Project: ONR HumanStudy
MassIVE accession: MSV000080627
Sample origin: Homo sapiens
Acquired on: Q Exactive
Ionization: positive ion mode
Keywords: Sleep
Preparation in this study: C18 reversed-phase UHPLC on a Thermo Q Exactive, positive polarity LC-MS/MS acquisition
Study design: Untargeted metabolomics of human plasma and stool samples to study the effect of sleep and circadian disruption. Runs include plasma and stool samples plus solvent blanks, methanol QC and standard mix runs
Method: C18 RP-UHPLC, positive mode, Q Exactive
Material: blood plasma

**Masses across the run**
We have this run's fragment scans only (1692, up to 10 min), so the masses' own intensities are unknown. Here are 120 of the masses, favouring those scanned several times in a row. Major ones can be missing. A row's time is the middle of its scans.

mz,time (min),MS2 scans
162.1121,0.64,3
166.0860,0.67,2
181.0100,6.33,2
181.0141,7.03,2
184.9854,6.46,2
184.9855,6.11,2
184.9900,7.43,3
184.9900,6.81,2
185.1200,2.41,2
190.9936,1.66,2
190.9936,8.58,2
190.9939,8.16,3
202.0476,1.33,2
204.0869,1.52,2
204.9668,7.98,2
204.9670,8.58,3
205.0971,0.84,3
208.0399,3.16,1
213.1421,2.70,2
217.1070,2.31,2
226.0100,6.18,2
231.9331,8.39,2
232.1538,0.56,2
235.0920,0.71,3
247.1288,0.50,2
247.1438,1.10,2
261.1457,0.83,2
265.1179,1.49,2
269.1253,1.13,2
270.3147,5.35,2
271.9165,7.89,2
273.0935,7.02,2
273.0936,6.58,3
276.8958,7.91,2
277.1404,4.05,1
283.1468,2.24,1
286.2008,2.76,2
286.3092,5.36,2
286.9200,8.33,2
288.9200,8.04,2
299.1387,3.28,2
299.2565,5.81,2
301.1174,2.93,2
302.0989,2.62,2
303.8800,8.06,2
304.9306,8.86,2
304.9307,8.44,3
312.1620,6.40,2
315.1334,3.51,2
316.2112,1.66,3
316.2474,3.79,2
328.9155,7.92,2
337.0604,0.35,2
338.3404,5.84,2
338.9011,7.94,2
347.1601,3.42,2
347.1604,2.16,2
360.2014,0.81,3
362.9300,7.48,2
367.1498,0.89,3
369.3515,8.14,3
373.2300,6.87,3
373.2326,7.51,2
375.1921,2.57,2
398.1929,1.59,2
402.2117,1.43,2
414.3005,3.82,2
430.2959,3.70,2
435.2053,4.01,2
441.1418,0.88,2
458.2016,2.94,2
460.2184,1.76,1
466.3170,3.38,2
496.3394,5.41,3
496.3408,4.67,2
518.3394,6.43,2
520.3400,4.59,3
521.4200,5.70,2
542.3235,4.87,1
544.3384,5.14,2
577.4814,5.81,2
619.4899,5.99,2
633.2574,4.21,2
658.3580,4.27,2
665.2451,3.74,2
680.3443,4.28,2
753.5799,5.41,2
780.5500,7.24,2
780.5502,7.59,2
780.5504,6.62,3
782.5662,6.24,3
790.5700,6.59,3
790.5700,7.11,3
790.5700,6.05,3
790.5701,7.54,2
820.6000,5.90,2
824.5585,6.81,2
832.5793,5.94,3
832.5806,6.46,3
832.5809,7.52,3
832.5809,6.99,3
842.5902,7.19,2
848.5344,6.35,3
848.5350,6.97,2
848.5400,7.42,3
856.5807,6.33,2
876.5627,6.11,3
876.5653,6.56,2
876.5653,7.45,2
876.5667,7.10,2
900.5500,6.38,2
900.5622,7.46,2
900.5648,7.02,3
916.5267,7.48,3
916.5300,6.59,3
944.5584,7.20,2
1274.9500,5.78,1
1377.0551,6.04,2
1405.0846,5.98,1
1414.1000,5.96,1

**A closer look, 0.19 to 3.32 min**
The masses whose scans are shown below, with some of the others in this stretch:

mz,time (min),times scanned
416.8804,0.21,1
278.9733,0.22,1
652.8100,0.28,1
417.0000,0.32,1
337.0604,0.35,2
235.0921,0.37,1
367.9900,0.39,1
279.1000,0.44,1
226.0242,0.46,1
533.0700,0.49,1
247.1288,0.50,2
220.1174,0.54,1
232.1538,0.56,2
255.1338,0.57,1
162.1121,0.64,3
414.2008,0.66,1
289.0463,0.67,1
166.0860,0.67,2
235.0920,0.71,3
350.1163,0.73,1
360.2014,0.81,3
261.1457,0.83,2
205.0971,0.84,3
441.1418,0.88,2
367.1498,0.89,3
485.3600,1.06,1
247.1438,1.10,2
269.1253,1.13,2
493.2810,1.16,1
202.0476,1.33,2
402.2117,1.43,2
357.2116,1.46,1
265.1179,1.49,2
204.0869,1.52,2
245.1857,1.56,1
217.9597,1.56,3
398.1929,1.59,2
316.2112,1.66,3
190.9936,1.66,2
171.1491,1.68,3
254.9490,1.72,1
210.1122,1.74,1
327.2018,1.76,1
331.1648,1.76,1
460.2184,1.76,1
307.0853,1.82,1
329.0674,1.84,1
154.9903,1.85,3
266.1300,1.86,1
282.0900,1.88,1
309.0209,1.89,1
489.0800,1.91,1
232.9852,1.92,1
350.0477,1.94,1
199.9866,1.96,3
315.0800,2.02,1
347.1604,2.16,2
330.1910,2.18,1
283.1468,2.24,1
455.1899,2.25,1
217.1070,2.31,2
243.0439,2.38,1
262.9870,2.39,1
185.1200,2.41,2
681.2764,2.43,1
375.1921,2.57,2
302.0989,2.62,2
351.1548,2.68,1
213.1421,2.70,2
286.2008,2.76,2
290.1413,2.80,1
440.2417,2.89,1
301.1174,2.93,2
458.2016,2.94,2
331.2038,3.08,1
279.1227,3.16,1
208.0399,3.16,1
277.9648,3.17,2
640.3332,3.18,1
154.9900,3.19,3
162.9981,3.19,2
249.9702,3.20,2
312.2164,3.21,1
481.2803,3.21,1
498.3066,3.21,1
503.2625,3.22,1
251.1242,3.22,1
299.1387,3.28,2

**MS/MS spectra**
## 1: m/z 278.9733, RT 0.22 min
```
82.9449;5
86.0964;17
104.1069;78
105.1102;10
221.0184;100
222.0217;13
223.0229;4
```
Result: Unassigned.

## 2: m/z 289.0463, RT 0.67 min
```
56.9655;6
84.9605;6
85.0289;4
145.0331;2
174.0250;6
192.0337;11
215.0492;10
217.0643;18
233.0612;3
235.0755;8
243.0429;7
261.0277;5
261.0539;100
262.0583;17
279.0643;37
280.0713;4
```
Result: Ion formula probably C11H11ClN4NaO2+. Another ion of the same compound would help confirm this.

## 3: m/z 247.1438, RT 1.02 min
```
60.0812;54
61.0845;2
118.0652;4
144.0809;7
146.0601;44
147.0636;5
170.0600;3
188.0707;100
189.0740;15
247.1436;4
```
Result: [M+H]+, C14H18N2O2, C[N+](C)(C)C(Cc1c[nH]c2ccccc12)C(=O)[O-], Hypaphorine [level 2] No standard was run, so an isomer is possible. Class: Carboxylic acids and derivatives.
Peaks: 60.0812: C3H10N+ protonated trimethylamine; 118.0652: C8H8N+; 144.0809: C10H10N+; 146.0601: C9H8NO+; 170.0600: C11H8NO+; 188.0707: C11H10NO2+; 247.1436: C14H19N2O2+ precursor

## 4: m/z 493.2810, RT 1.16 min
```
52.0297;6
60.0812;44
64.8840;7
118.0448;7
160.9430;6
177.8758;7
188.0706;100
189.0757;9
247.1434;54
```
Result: Comes out with scan 3, and together they fit one molecule, C14H18N2O2, as [M+H]+ there and [2M+H]+ here. The ion is then C28H37N4O4+.
Peaks: 60.0812: C3H10N+; 188.0706: C11H10NO2+; 247.1434: C14H19N2O2+

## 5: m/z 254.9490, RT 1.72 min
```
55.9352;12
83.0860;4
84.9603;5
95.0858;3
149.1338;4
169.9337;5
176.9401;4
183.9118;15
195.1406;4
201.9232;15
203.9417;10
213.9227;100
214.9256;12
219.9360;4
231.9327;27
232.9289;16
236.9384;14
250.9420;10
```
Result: Reads as inorganic or metal-containing ion.

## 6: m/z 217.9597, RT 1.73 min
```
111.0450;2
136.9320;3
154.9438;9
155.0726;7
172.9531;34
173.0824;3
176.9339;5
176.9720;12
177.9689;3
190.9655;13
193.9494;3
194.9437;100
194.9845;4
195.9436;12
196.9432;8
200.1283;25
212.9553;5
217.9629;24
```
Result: Reads as inorganic or metal-containing ion.

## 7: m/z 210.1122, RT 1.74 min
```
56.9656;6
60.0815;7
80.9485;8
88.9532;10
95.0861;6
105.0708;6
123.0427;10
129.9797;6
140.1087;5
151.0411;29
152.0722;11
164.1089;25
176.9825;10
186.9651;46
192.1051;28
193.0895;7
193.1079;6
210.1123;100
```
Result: Likely formula C11H15NO3 ([M+H]+, ion C11H16NO3+).

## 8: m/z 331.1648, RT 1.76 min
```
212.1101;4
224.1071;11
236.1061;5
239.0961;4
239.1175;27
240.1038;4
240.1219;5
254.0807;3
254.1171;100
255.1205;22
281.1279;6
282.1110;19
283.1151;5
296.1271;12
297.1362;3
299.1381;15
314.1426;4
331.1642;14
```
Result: Likely formula C18H22N2O4 ([M+H]+, ion C18H23N2O4+).
Peaks: 224.1071: C15H14NO+; 236.1061: C16H14NO+; 239.1175: C15H15N2O+; 254.1171: C16H16NO2+; 281.1279: C17H17N2O2+; 282.1110: C17H16NO3+; 296.1271: C18H18NO3+; 299.1381: C17H19N2O3+; 331.1642: C18H23N2O4+ precursor

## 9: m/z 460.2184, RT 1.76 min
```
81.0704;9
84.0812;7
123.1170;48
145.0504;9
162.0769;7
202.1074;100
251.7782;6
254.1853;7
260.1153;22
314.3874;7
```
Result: Ion formula probably C21H34NO10+.
Peaks: 81.0704: C6H9+; 84.0812: C5H10N+; 123.1170: C9H15+; 145.0504: C6H9O4+; 162.0769: C6H12NO4+; 202.1074: C9H16NO4+
Structure candidates for C21H33NO10 [M+H]+, most likely first: 0.11 CC1(C)CC(OC(=O)CCC(=O)O)CC(C)(C)N1CCOC(=O)CCC(=O)OCC(=O)O (in silico); 0.89 none of these

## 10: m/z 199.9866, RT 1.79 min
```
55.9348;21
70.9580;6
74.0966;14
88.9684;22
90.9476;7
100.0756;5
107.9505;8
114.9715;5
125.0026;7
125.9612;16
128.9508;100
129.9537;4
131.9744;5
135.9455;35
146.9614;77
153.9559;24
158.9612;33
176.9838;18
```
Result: Reads as inorganic or metal-containing ion.

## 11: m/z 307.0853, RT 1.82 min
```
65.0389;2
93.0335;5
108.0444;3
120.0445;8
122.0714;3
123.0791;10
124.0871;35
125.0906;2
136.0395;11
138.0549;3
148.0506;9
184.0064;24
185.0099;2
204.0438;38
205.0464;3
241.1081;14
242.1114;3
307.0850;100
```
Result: Likely Cc1cc(C)nc(NS(=O)(=O)c2ccc(NC=O)cc2)n1 (C13H14N4O3S, [M+H]+). Likely class: Benzene and substituted derivatives.
Peaks: 65.0389: C5H5+; 93.0335: C6H5O+; 108.0444: C6H6NO+; 120.0445: C7H6NO+; 122.0714: C6H8N3+; 123.0791: C6H9N3+•; 124.0871: C6H10N3+; 136.0395: C7H6NO2+; 138.0549: C7H8NO2+; 148.0506: C7H6N3O+; 184.0064: C7H6NO3S+; 204.0438: C6H10N3O3S+; 241.1081: C13H13N4O+; 307.0850: C13H15N4O3S+ precursor
Structure candidates for C13H14N4O3S [M+H]+, most likely first: 0.73 Cc1cc(C)nc(NS(=O)(=O)c2ccc(NC=O)cc2)n1; 0.27 none of these

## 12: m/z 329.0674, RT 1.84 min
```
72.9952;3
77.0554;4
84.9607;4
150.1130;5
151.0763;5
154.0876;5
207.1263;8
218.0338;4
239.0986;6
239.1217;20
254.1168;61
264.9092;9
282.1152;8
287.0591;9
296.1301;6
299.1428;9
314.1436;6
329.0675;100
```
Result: Appears at about the same time as scan 11, and the two masses fit one molecule, C13H14N4O3S, as [M+H]+ there and [M+Na]+ here. That would make the ion C13H14N4NaO3S+.

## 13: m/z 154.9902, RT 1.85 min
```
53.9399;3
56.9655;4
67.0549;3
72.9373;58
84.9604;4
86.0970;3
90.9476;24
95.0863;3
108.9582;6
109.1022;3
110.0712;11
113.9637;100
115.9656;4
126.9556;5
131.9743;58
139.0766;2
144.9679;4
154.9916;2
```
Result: Reads as inorganic or metal-containing ion.

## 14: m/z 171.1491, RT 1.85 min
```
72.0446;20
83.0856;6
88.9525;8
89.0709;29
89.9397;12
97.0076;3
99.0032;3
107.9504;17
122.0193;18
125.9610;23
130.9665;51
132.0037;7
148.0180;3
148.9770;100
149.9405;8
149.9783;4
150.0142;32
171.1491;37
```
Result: Ion formula probably C9H19N2O+. This scan alone may not settle the call. Much of the strong signal is not assigned to this ion.

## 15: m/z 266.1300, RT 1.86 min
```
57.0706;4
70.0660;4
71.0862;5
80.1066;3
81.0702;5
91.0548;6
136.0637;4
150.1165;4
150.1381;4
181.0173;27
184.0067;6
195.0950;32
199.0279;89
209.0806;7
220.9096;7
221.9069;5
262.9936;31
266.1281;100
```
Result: Ion formula probably C16H16N3O+. This scan alone may not settle the call. Much of the strong signal is not assigned to this ion.

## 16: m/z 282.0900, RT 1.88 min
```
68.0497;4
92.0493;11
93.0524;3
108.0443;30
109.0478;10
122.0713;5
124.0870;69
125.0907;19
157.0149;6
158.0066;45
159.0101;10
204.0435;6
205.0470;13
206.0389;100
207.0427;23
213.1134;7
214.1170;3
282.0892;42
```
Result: Tentative formulas, best first: C12H16N3O3S+, score 0.61. If right, neutral C12H15N3O3S, [M+H]+. If C12H16N3O3S+: fragments: 206.0389 C9H8N3OS+, 204.0435 C6H10N3O3S+, 124.0870 C6H10N3+, 122.0713 C6H8N3+, 108.0443 C6H6NO+, 92.0493 C6H6N+.

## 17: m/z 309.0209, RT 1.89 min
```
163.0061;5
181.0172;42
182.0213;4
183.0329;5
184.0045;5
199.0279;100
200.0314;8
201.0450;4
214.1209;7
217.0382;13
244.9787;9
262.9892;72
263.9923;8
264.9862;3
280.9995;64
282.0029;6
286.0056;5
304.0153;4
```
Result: Likely calcium adduct ion: CaC11H13N2O4S+.

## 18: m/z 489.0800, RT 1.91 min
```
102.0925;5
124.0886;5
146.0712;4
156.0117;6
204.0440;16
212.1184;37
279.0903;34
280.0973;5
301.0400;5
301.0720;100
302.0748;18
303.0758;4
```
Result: Tentative formulas, best first: C13H23N4O12P2+, score 0.10.

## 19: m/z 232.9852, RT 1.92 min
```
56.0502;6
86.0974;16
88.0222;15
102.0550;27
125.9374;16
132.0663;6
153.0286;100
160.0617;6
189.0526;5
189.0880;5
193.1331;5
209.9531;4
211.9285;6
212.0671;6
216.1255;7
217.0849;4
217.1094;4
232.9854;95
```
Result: Precursor loses SO3 to 153.0286. Fragments with one fitting formula: 153.0286 C6H5N2O3+.

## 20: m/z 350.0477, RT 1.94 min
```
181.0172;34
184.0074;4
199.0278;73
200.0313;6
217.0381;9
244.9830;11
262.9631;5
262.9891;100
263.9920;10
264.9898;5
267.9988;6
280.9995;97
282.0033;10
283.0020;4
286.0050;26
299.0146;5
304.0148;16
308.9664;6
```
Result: Tentative formulas, best first: C12H17NO7PS+, score 0.09.

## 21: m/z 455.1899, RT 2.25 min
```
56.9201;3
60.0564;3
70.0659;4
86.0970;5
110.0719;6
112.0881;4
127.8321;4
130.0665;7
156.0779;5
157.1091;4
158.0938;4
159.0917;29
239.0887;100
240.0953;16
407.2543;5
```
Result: Tentatively Lactone G (AA-DEG), O=C1CCCCC(=O)OCCOCCO1 (C10H16O5, [2M+Na]+). Another ion of the same compound would help confirm this.
Peaks: 239.0887: C10H16NaO5+

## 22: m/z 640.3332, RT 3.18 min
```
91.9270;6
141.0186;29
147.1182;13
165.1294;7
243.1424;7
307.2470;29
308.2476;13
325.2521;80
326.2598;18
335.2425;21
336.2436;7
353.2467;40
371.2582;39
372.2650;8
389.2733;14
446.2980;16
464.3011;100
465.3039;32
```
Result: Likely formula C32H49NO12 ([M+H]+, ion C32H50NO12+). Likely class: Steroids and steroid derivatives.
Peaks: 141.0186: C6H5O4+; 307.2470: C16H35O5+; 325.2521: C23H33O+; 326.2598: C23H34O+•; 335.2425: C17H35O6+; 353.2467: C24H33O2+; 371.2582: C24H35O3+; 464.3011: C26H42NO6+

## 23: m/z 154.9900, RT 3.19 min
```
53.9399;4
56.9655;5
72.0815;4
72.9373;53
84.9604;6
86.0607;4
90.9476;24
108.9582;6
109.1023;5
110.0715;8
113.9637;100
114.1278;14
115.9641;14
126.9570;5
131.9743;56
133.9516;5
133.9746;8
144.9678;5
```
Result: Reads as inorganic or metal-containing ion.

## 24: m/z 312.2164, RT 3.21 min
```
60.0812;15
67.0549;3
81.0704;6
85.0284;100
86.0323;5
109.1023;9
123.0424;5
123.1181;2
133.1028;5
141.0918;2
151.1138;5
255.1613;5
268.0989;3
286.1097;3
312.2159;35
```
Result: Probably CAR 10:2, C17H29NO4, as [M+H]+.
Peaks: 60.0812: C3H10N+; 81.0704: C6H9+; 85.0284: C4H5O2+; 312.2159: C17H30NO4+ precursor

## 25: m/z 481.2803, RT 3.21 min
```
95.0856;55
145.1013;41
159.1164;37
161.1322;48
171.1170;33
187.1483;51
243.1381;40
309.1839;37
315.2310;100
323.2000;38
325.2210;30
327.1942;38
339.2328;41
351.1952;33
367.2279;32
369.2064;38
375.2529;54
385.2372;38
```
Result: Ion formula probably C26H41O8+.
Peaks: 95.0856: C7H11+; 145.1013: C11H13+; 159.1164: C12H15+; 161.1322: C12H17+; 171.1170: C13H15+; 187.1483: C14H19+; 243.1381: C16H19O2+; 315.2310: C21H31O2+; 325.2210: C15H33O7+; 339.2328: C23H31O2+; 351.1952: C23H27O3+; 367.2279: C24H31O3+; 369.2064: C23H29O4+; 375.2529: C23H35O4+; 385.2372: C24H33O4+

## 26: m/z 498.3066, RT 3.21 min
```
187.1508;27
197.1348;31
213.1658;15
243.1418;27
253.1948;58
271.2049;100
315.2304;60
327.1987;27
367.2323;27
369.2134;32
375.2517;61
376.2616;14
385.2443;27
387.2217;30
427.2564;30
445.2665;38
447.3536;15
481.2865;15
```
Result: Ion formula probably C26H44NO8+.
Peaks: 253.1948: C19H25+; 271.2049: C19H27O+; 315.2304: C21H31O2+; 367.2323: C17H35O8+; 369.2134: C19H31NO6+•; 375.2517: C23H35O4+; 376.2616: C23H36O4+•; 385.2443: C20H35NO6+•; 427.2564: C22H37NO7+•; 445.2665: C22H39NO8+•

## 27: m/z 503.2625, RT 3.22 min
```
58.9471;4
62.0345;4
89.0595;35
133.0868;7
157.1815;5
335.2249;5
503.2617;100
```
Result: Ion formula probably C26H40NaO8+. Another ion of the same compound would help confirm this.
Peaks: 89.0595: C4H9O2+; 133.0868: C6H13O3+; 503.2617: C26H40NaO8+ precursor

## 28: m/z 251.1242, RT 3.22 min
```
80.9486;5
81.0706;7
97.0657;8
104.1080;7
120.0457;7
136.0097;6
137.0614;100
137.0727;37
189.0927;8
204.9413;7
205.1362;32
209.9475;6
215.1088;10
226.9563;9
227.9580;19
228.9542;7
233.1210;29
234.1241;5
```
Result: Fragments with one fitting formula: 81.0706 C6H9+.

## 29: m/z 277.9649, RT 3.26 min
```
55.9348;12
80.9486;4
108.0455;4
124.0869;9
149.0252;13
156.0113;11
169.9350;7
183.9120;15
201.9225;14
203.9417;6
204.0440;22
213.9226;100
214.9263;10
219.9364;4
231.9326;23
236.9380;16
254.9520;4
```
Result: Reads as inorganic or metal-containing ion.

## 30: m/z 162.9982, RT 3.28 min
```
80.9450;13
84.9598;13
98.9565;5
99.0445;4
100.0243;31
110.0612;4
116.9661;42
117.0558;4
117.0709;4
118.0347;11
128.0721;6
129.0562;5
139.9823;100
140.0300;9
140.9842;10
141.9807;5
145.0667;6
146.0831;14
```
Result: Reads as inorganic or metal-containing ion. This scan alone may not settle the call.

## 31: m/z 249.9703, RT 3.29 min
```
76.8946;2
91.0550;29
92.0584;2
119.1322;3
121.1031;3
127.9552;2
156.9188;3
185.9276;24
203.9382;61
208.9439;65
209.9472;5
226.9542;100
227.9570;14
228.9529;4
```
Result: Reads as inorganic or metal-containing ion.

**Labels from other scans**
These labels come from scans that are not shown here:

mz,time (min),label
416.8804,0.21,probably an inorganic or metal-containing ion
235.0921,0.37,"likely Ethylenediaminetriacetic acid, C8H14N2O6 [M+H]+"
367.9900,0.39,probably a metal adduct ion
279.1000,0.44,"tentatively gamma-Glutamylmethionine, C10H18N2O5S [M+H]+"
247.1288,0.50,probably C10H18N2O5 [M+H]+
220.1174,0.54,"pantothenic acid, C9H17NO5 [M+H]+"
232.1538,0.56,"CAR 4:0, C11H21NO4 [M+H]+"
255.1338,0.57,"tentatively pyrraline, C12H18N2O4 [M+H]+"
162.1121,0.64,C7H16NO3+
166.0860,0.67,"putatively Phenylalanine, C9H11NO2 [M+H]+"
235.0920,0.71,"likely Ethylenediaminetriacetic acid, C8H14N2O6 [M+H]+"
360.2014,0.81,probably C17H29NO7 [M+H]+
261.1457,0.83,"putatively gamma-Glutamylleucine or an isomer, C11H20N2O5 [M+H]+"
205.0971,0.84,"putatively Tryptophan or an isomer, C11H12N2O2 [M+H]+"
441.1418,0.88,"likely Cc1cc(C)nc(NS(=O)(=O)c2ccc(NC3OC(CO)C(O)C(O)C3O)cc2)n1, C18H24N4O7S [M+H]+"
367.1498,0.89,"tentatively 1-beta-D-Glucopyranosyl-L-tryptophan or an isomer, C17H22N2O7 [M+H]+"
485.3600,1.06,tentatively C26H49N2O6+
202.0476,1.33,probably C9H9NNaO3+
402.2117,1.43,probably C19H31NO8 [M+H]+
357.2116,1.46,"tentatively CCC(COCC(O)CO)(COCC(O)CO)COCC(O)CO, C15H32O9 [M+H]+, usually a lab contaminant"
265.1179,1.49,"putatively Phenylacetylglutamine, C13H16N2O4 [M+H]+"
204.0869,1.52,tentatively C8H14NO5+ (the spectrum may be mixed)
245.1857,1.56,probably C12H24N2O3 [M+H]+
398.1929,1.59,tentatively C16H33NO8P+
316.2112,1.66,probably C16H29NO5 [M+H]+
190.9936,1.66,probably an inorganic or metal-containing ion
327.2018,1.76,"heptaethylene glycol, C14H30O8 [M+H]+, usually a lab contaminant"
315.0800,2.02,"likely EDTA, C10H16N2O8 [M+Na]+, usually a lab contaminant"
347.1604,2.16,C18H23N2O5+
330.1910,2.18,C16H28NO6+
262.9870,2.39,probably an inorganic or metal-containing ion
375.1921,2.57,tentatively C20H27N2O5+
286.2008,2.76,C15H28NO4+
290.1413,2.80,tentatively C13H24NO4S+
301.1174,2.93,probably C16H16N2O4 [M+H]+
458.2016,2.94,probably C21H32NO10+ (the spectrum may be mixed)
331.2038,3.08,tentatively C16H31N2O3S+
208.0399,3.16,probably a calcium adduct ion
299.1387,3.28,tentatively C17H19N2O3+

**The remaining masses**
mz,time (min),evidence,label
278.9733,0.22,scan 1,unknown
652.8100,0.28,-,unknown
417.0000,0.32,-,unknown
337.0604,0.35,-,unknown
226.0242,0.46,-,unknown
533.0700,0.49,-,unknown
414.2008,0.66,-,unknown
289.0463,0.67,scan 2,tentatively C11H11ClN4NaO2+
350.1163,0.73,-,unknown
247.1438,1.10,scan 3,"putatively Hypaphorine, C14H18N2O2 [M+H]+"
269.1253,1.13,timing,probably [M+Na]+ of the molecule that gives 247.1438 (putatively Hypaphorine)
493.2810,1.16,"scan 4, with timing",probably [2M+H]+ of the molecule that gives 247.1438 (putatively Hypaphorine)
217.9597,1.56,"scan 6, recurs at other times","probably an inorganic or metal-containing ion (perhaps background, or a peak's tail)"
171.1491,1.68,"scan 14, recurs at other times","tentatively C9H19N2O+ (the spectrum may be mixed) (perhaps background, or a peak's tail)"
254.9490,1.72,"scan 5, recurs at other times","probably an inorganic or metal-containing ion (perhaps background, or a peak's tail)"
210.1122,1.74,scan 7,probably C11H15NO3 [M+H]+
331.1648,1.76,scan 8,probably C18H22N2O4 [M+H]+
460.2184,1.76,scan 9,tentatively C21H34NO10+
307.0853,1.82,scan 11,"likely Cc1cc(C)nc(NS(=O)(=O)c2ccc(NC=O)cc2)n1, C13H14N4O3S [M+H]+"
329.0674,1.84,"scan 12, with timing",probably [M+Na]+ of the molecule that gives 307.0853 (likely Cc1cc(C)nc(NS(=O)(=O)c2ccc(NC=O)cc2)n1)
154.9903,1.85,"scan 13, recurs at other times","probably an inorganic or metal-containing ion (perhaps background, or a peak's tail)"
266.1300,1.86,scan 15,tentatively C16H16N3O+ (the spectrum may be mixed)
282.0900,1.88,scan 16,unknown
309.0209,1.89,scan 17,probably a calcium adduct ion
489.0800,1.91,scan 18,unknown
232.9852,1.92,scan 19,unknown
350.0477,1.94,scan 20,unknown
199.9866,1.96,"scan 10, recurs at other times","probably an inorganic or metal-containing ion (perhaps background, or a peak's tail)"
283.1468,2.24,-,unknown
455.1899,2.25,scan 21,"tentatively Lactone G (AA-DEG), C10H16O5 [2M+Na]+, usually a lab contaminant"
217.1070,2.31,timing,"probably [M+H]+ of the molecule that gives 455.1899 (tentatively Lactone G (AA-DEG)), usually a lab contaminant"
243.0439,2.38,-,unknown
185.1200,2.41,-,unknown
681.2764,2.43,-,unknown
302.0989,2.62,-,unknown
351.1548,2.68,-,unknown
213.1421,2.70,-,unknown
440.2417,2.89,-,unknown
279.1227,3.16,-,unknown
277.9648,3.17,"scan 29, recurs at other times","probably an inorganic or metal-containing ion (perhaps background, or a peak's tail)"
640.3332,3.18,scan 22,probably C32H49NO12 [M+H]+
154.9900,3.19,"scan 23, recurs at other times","probably an inorganic or metal-containing ion (perhaps background, or a peak's tail)"
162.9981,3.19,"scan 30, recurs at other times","probably an inorganic or metal-containing ion (perhaps background, or a peak's tail)"
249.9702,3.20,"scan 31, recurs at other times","probably an inorganic or metal-containing ion (perhaps background, or a peak's tail)"
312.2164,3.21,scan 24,"likely CAR 10:2, C17H29NO4 [M+H]+"
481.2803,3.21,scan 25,tentatively C26H41O8+
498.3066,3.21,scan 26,tentatively C26H44NO8+
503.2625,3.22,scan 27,tentatively C26H40NaO8+
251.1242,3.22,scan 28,unknown

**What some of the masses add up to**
- At 1.10 min, 3 masses probably come from one molecule, putatively Hypaphorine (C14H18N2O2): 247.1438 [M+H]+, 269.1253 [M+Na]+ and 493.2810 [2M+H]+.
- At 1.82 min, 2 masses probably come from one molecule, likely Cc1cc(C)nc(NS(=O)(=O)c2ccc(NC=O)cc2)n1 (C13H14N4O3S): 307.0853 [M+H]+ and 329.0674 [M+Na]+.
- At 2.25 min, 2 masses probably come from one molecule, tentatively Lactone G (AA-DEG) (C10H16O5), usually a lab contaminant: 455.1899 [2M+Na]+ and 217.1070 [M+H]+.